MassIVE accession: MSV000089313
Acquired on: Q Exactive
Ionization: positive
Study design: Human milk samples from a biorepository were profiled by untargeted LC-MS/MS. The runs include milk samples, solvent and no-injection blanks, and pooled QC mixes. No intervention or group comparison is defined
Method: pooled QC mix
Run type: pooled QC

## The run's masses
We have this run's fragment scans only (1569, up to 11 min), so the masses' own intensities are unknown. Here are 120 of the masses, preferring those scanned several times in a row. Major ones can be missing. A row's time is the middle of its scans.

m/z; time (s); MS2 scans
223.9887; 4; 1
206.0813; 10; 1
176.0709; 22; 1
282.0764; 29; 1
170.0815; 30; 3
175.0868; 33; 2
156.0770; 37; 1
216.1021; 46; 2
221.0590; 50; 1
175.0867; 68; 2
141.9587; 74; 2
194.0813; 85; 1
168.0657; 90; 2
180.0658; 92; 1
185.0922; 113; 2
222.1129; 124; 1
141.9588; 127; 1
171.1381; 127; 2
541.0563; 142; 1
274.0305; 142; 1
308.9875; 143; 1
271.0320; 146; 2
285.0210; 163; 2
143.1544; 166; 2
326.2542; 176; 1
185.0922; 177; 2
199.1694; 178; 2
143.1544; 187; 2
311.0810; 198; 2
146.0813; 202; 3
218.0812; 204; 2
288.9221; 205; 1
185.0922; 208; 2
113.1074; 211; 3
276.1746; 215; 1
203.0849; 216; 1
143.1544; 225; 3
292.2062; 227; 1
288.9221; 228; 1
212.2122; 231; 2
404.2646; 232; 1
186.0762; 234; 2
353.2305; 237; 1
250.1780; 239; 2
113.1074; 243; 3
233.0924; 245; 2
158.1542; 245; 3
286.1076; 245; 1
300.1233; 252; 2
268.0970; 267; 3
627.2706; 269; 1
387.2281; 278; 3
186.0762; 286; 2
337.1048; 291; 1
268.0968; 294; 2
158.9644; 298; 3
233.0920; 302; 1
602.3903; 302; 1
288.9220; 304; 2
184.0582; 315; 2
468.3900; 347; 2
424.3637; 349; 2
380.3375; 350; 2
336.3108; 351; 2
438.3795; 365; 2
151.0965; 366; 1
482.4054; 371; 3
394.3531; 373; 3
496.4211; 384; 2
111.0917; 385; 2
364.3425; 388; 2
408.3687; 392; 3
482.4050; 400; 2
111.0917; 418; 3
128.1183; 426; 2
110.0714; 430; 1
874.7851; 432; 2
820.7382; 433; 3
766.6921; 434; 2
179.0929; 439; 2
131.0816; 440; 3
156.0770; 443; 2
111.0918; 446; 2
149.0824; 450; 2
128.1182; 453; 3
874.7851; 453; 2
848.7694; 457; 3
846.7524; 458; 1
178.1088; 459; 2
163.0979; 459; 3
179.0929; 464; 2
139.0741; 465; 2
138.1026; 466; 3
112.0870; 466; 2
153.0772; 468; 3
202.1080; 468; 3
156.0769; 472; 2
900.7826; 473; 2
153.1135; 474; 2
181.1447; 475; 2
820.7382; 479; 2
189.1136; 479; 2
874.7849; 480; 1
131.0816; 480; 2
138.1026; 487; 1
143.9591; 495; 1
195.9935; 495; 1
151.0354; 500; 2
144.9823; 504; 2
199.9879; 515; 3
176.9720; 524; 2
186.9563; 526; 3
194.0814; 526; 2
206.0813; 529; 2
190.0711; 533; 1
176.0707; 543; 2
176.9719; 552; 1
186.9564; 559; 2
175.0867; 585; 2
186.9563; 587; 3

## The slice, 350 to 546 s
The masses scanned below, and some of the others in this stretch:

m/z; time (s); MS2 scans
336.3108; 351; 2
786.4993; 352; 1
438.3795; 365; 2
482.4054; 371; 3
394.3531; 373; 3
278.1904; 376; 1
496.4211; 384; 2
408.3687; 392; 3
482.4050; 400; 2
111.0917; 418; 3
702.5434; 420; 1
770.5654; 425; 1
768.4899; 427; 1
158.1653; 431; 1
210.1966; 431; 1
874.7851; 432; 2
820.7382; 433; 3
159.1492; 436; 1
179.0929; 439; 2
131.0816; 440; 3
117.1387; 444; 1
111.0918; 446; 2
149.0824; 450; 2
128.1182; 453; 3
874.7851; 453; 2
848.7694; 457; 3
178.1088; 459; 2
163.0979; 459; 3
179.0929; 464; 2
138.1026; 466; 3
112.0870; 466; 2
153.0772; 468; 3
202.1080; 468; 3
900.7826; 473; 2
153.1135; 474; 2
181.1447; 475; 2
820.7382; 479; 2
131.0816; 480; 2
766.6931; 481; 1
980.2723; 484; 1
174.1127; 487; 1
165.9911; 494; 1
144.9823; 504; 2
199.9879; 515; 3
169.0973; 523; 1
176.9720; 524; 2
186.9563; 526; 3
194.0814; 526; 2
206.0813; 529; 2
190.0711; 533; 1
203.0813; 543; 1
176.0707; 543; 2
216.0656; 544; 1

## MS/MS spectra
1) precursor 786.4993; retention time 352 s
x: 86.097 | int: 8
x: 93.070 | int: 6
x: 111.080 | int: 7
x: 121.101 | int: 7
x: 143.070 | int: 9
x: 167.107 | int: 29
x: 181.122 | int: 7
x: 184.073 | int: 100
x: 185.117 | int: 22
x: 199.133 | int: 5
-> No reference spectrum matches. Formula: undetermined. By mass alone: 167.107 C10H15O2+, 143.070 C7H11O3+, 121.101 C9H13+, 111.080 C7H11O+, 93.070 C7H9+, 86.097 C5H12N+.

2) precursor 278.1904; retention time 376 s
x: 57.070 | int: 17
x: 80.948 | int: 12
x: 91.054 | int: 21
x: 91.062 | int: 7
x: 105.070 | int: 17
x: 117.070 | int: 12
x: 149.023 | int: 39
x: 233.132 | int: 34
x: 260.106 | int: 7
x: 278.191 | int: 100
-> Composition C20H24N+; not identified further. Estimated probability 1.00. Likely class: Dibenzocycloheptenes.
Annotated peaks:
  278.191: C20H24N+ (precursor)
  233.132: C18H17+ loss of C2H7N
  117.070: C9H9+ loss of C11H15N
  105.070: C8H9+ loss of C12H15N
  91.054: C7H7+ loss of C13H17N
  57.070: C4H9+

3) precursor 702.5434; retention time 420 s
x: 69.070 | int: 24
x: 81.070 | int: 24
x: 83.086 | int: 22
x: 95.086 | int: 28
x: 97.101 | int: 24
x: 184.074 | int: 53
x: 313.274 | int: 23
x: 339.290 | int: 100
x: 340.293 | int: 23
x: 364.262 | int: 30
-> Composition C39H77NO7P+; not identified further. Estimated probability 1.00. Likely class: Glycerophospholipids.
Annotated peaks:
  364.262: C18H39NO4P+
  339.290: C21H39O3+
  313.274: C19H37O3+
  184.074: C5H15NO4P+
  97.101: C7H13+
  95.086: C7H11+
  83.086: C6H11+
  81.070: C6H9+
  69.070: C5H9+

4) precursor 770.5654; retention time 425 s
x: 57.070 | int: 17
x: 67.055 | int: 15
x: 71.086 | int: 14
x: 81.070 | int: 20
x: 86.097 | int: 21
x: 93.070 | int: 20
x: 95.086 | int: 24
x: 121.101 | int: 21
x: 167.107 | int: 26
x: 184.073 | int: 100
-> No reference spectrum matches. Formula: undetermined. By mass alone: 167.107 C10H15O2+, 121.101 C9H13+, 95.086 C7H11+, 93.070 C7H9+, 86.097 C5H12N+, 81.070 C6H9+, 71.086 C5H11+, 67.055 C5H7+.

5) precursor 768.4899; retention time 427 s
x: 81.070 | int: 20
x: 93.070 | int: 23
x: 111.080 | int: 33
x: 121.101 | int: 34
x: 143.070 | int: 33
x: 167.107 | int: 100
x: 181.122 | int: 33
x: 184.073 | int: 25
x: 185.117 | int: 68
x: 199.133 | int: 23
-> Formula C41H66O12, ion [M+NH4]+. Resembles Monactin (C1CC2CC(CC)OC(=O)C(C)C3CCC(CC(C)OC(=O)C(C)C4CCC(CC(C)OC(=O)C(C)C5CCC(CC(C)OC(=O)C(C)C1O2)O5)O4)O3) but not peak for peak; possibly an isomer. Class: Phenylpropanoids and polyketides > Macrolides and analogues.
Annotated peaks:
  199.133: C11H19O3+
  185.117: C10H17O3+
  181.122: C11H17O2+
  167.107: C10H15O2+
  143.070: C7H11O3+
  121.101: C9H13+
  111.080: C7H11O+
  93.070: C7H9+
  81.070: C6H9+

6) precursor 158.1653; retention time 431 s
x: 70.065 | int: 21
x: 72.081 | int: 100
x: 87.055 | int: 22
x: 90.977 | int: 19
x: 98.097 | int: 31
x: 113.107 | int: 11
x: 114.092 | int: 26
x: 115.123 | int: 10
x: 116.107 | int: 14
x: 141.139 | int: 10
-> Ion C8H20N3+, likely [M+H]+ of C8H19N3; structure open. Estimated probability 0.80.
Annotated peaks:
  141.139: C8H17N2+ loss of NH3
  115.123: C6H15N2+ loss of C2H5N
  113.107: C6H13N2+ loss of C2H7N
  98.097: C6H12N+ loss of C2H8N2
  72.081: C4H10N+ loss of C4H10N2
  70.065: C4H8N+ loss of C4H12N2

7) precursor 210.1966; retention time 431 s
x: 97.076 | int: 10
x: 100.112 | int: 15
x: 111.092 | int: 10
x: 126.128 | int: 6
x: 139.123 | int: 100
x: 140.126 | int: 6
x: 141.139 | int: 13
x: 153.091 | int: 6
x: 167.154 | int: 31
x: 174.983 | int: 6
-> Composition C12H24N3+; not identified further. Estimated probability 0.98.
Annotated peaks:
  167.154: C10H19N2+ loss of C2H5N
  141.139: C8H17N2+ loss of C4H7N
  139.123: C8H15N2+ loss of C4H9N
  126.128: C8H16N+ loss of C4H8N2
  111.092: C6H11N2+ loss of C6H13N
  100.112: C6H14N+ loss of C6H10N2
  97.076: C5H9N2+ loss of C7H15N

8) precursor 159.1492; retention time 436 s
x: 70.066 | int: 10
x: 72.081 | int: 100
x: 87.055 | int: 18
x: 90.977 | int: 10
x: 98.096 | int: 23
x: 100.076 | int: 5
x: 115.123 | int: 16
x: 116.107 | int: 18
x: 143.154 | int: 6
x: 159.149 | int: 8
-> Ion C8H19N2O+, likely [M+H]+ of C8H18N2O; structure open. Estimated probability 0.85.
Annotated peaks:
  159.149: C8H19N2O+ (precursor)
  116.107: C6H14NO+ loss of C2H5N
  115.123: C6H15N2+ loss of C2H4O
  100.076: C5H10NO+ loss of C3H9N
  98.096: C6H12N+ loss of C2H7NO
  87.055: C3H7N2O+ loss of C5H12
  72.081: C4H10N+ loss of C4H9NO
  70.066: C4H8N+ loss of C4H11NO

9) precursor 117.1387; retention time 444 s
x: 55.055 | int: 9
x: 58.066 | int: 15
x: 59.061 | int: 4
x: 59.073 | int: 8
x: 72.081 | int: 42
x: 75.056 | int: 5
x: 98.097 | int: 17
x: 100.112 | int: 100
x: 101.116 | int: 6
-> Ion C6H17N2+, likely [M+H]+ of C6H16N2; structure open. Estimated probability 0.95. Likely class: Organonitrogen compounds.
Annotated peaks:
  100.112: C6H14N+ loss of NH3
  72.081: C4H10N+ loss of C2H7N
  59.061: C2H7N2+ loss of C4H10
  58.066: C3H8N+ loss of C3H9N
  55.055: C4H7+

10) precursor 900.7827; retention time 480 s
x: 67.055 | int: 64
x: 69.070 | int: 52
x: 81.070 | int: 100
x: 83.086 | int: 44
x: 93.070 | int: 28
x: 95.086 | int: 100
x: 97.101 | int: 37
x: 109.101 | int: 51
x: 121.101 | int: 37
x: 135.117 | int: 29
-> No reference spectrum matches. Formula: undetermined. By mass alone: 135.117 C10H15+, 121.101 C9H13+, 109.101 C8H13+, 97.101 C7H13+, 95.086 C7H11+, 93.070 C7H9+, 83.086 C6H11+, 81.070 C6H9+, 69.070 C5H9+, 67.055 C5H7+.

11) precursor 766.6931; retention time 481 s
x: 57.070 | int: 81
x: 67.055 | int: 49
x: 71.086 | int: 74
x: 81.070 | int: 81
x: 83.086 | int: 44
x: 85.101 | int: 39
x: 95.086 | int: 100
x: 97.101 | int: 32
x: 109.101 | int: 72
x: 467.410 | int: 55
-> Ion formula probably C47H92NO6+.
Annotated peaks:
  467.410: C29H55O4+
  109.101: C8H13+
  97.101: C7H13+
  95.086: C7H11+
  85.101: C6H13+
  83.086: C6H11+
  81.070: C6H9+
  71.086: C5H11+
  67.055: C5H7+
  57.070: C4H9+

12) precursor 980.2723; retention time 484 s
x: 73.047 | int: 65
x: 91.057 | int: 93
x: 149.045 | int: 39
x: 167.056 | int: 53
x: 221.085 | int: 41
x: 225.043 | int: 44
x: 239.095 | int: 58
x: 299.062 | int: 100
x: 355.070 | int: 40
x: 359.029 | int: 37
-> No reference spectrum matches. Formula: undetermined. By mass alone: 149.045 C5H9O5+.

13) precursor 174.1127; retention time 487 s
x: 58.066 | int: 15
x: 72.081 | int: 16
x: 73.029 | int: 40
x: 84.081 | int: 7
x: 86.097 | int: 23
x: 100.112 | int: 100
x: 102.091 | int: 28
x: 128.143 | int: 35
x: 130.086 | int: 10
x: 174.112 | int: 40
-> Composition C8H16NO3+; not identified further. Estimated probability 0.99.
Annotated peaks:
  174.112: C8H16NO3+ (precursor)
  130.086: C6H12NO2+ loss of C2H4O
  102.091: C5H12NO+ loss of C3H4O2
  100.112: C6H14N+ loss of C2H2O3
  86.097: C5H12N+ loss of C3H4O3
  84.081: C5H10N+ loss of C3H6O3
  73.029: C3H5O2+ loss of C5H11NO
  72.081: C4H10N+ loss of C4H6O3
  58.066: C3H8N+ loss of C5H8O3

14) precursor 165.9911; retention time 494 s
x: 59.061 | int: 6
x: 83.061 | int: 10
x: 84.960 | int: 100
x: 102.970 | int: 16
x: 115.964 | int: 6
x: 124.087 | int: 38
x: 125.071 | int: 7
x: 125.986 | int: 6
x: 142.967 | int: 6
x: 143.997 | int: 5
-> Likely inorganic or metal-containing ion. This scan alone may not settle the call. Estimated probability 0.78.

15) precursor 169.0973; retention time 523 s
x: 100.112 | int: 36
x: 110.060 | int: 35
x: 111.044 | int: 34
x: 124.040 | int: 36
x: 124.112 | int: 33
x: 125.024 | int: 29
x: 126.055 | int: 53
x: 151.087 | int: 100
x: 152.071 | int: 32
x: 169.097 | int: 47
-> Ion C8H13N2O2+, likely [M+H]+ of C8H12N2O2; structure open. Estimated probability 0.73.
Annotated peaks:
  169.097: C8H13N2O2+ (precursor)
  152.071: C8H10NO2+ loss of NH3
  151.087: C8H11N2O+ loss of H2O
  126.055: C6H8NO2+ loss of C2H5N
  124.040: C6H6NO2+ loss of C2H7N
  111.044: C6H7O2+ loss of C2H6N2
  110.060: C6H8NO+ loss of C2H5NO

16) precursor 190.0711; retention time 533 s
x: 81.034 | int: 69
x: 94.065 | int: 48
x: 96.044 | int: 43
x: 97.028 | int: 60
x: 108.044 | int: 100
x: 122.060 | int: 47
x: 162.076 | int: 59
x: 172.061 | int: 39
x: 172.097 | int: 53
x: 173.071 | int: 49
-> Composition C7H12NO5+; not identified further. Estimated probability 0.98.
Annotated peaks:
  172.061: C7H10NO4+ loss of H2O
  162.076: C6H12NO4+ loss of CO
  108.044: C6H6NO+
  97.028: C5H5O2+ loss of C2H7NO3
  96.044: C5H6NO+ loss of C2H6O4
  94.065: C6H8N+ loss of CH4O5
  81.034: C5H5O+ loss of C2H7NO4

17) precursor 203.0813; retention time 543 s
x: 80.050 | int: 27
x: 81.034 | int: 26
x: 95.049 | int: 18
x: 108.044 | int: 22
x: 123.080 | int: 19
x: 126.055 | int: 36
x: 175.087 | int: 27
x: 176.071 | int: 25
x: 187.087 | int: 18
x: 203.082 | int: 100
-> Level 4: C11H11N2O2+.
Annotated peaks:
  203.082: C11H11N2O2+ (precursor)
  176.071: C10H10NO2+ loss of HCN
  175.087: C10H11N2O+ loss of CO
  126.055: C6H8NO2+ loss of C5H3N
  108.044: C6H6NO+ loss of C5H5NO
  95.049: C6H7O+ loss of C5H4N2O
  81.034: C5H5O+ loss of C6H6N2O
  80.050: C5H6N+ loss of C6H5NO2

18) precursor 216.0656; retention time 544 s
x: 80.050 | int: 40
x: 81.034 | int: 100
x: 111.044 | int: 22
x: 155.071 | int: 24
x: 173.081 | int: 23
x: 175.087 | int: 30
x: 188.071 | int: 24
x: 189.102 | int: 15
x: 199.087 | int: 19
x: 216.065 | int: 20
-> Composition C12H10NO3+; not identified further. Another ion of the same compound would help confirm this. Estimated probability 0.95.
Annotated peaks:
  216.065: C12H10NO3+ (precursor)
  188.071: C11H10NO2+ loss of CO
  111.044: C6H7O2+ loss of C6H3NO
  81.034: C5H5O+ loss of C7H5NO2
  80.050: C5H6N+ loss of C7H4O3

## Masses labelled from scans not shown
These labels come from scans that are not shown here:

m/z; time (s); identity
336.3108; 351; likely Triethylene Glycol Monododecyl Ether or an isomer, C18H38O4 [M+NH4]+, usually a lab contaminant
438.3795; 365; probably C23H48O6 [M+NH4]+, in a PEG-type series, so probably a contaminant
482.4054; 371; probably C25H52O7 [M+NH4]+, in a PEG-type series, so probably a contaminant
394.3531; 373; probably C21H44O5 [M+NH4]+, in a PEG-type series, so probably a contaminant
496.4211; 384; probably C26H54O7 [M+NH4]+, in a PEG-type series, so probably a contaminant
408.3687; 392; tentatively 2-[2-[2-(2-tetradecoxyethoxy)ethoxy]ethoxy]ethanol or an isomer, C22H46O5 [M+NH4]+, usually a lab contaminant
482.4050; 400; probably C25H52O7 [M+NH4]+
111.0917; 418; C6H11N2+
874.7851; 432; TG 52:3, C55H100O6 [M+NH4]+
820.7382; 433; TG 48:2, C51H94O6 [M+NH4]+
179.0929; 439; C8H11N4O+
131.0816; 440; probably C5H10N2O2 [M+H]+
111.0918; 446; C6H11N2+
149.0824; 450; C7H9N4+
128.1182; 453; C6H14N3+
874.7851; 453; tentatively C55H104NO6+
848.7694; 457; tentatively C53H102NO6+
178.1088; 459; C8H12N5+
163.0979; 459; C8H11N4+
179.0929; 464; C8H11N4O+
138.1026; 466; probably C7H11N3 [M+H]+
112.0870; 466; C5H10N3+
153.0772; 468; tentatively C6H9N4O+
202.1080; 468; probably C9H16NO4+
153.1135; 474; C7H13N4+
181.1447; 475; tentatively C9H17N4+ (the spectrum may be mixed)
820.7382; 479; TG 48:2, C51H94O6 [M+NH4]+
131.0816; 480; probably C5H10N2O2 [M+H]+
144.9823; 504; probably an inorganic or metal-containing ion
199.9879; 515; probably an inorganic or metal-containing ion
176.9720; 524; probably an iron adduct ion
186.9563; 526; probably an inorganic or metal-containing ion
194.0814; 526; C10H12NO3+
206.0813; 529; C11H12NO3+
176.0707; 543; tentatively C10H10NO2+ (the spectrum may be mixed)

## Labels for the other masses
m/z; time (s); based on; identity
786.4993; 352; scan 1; unknown
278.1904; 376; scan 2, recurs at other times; C20H24N+ (perhaps background, or a peak's tail)
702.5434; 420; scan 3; C39H77NO7P+
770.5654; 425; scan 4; unknown
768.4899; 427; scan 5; tentatively Monactin or an isomer, C41H66O12 [M+NH4]+
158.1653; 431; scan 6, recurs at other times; probably C8H19N3 [M+H]+ (perhaps background, or a peak's tail)
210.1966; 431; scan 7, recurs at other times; C12H24N3+ (perhaps background, or a peak's tail)
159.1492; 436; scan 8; probably C8H18N2O [M+H]+
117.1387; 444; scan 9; probably C6H16N2 [M+H]+
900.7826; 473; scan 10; unknown
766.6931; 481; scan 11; tentatively C47H92NO6+
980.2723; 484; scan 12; unknown
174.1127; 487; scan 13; C8H16NO3+
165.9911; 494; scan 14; probably an inorganic or metal-containing ion
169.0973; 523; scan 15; probably C8H12N2O2 [M+H]+
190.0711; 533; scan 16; C7H12NO5+
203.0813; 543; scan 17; C11H11N2O2+
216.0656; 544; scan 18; probably C12H10NO3+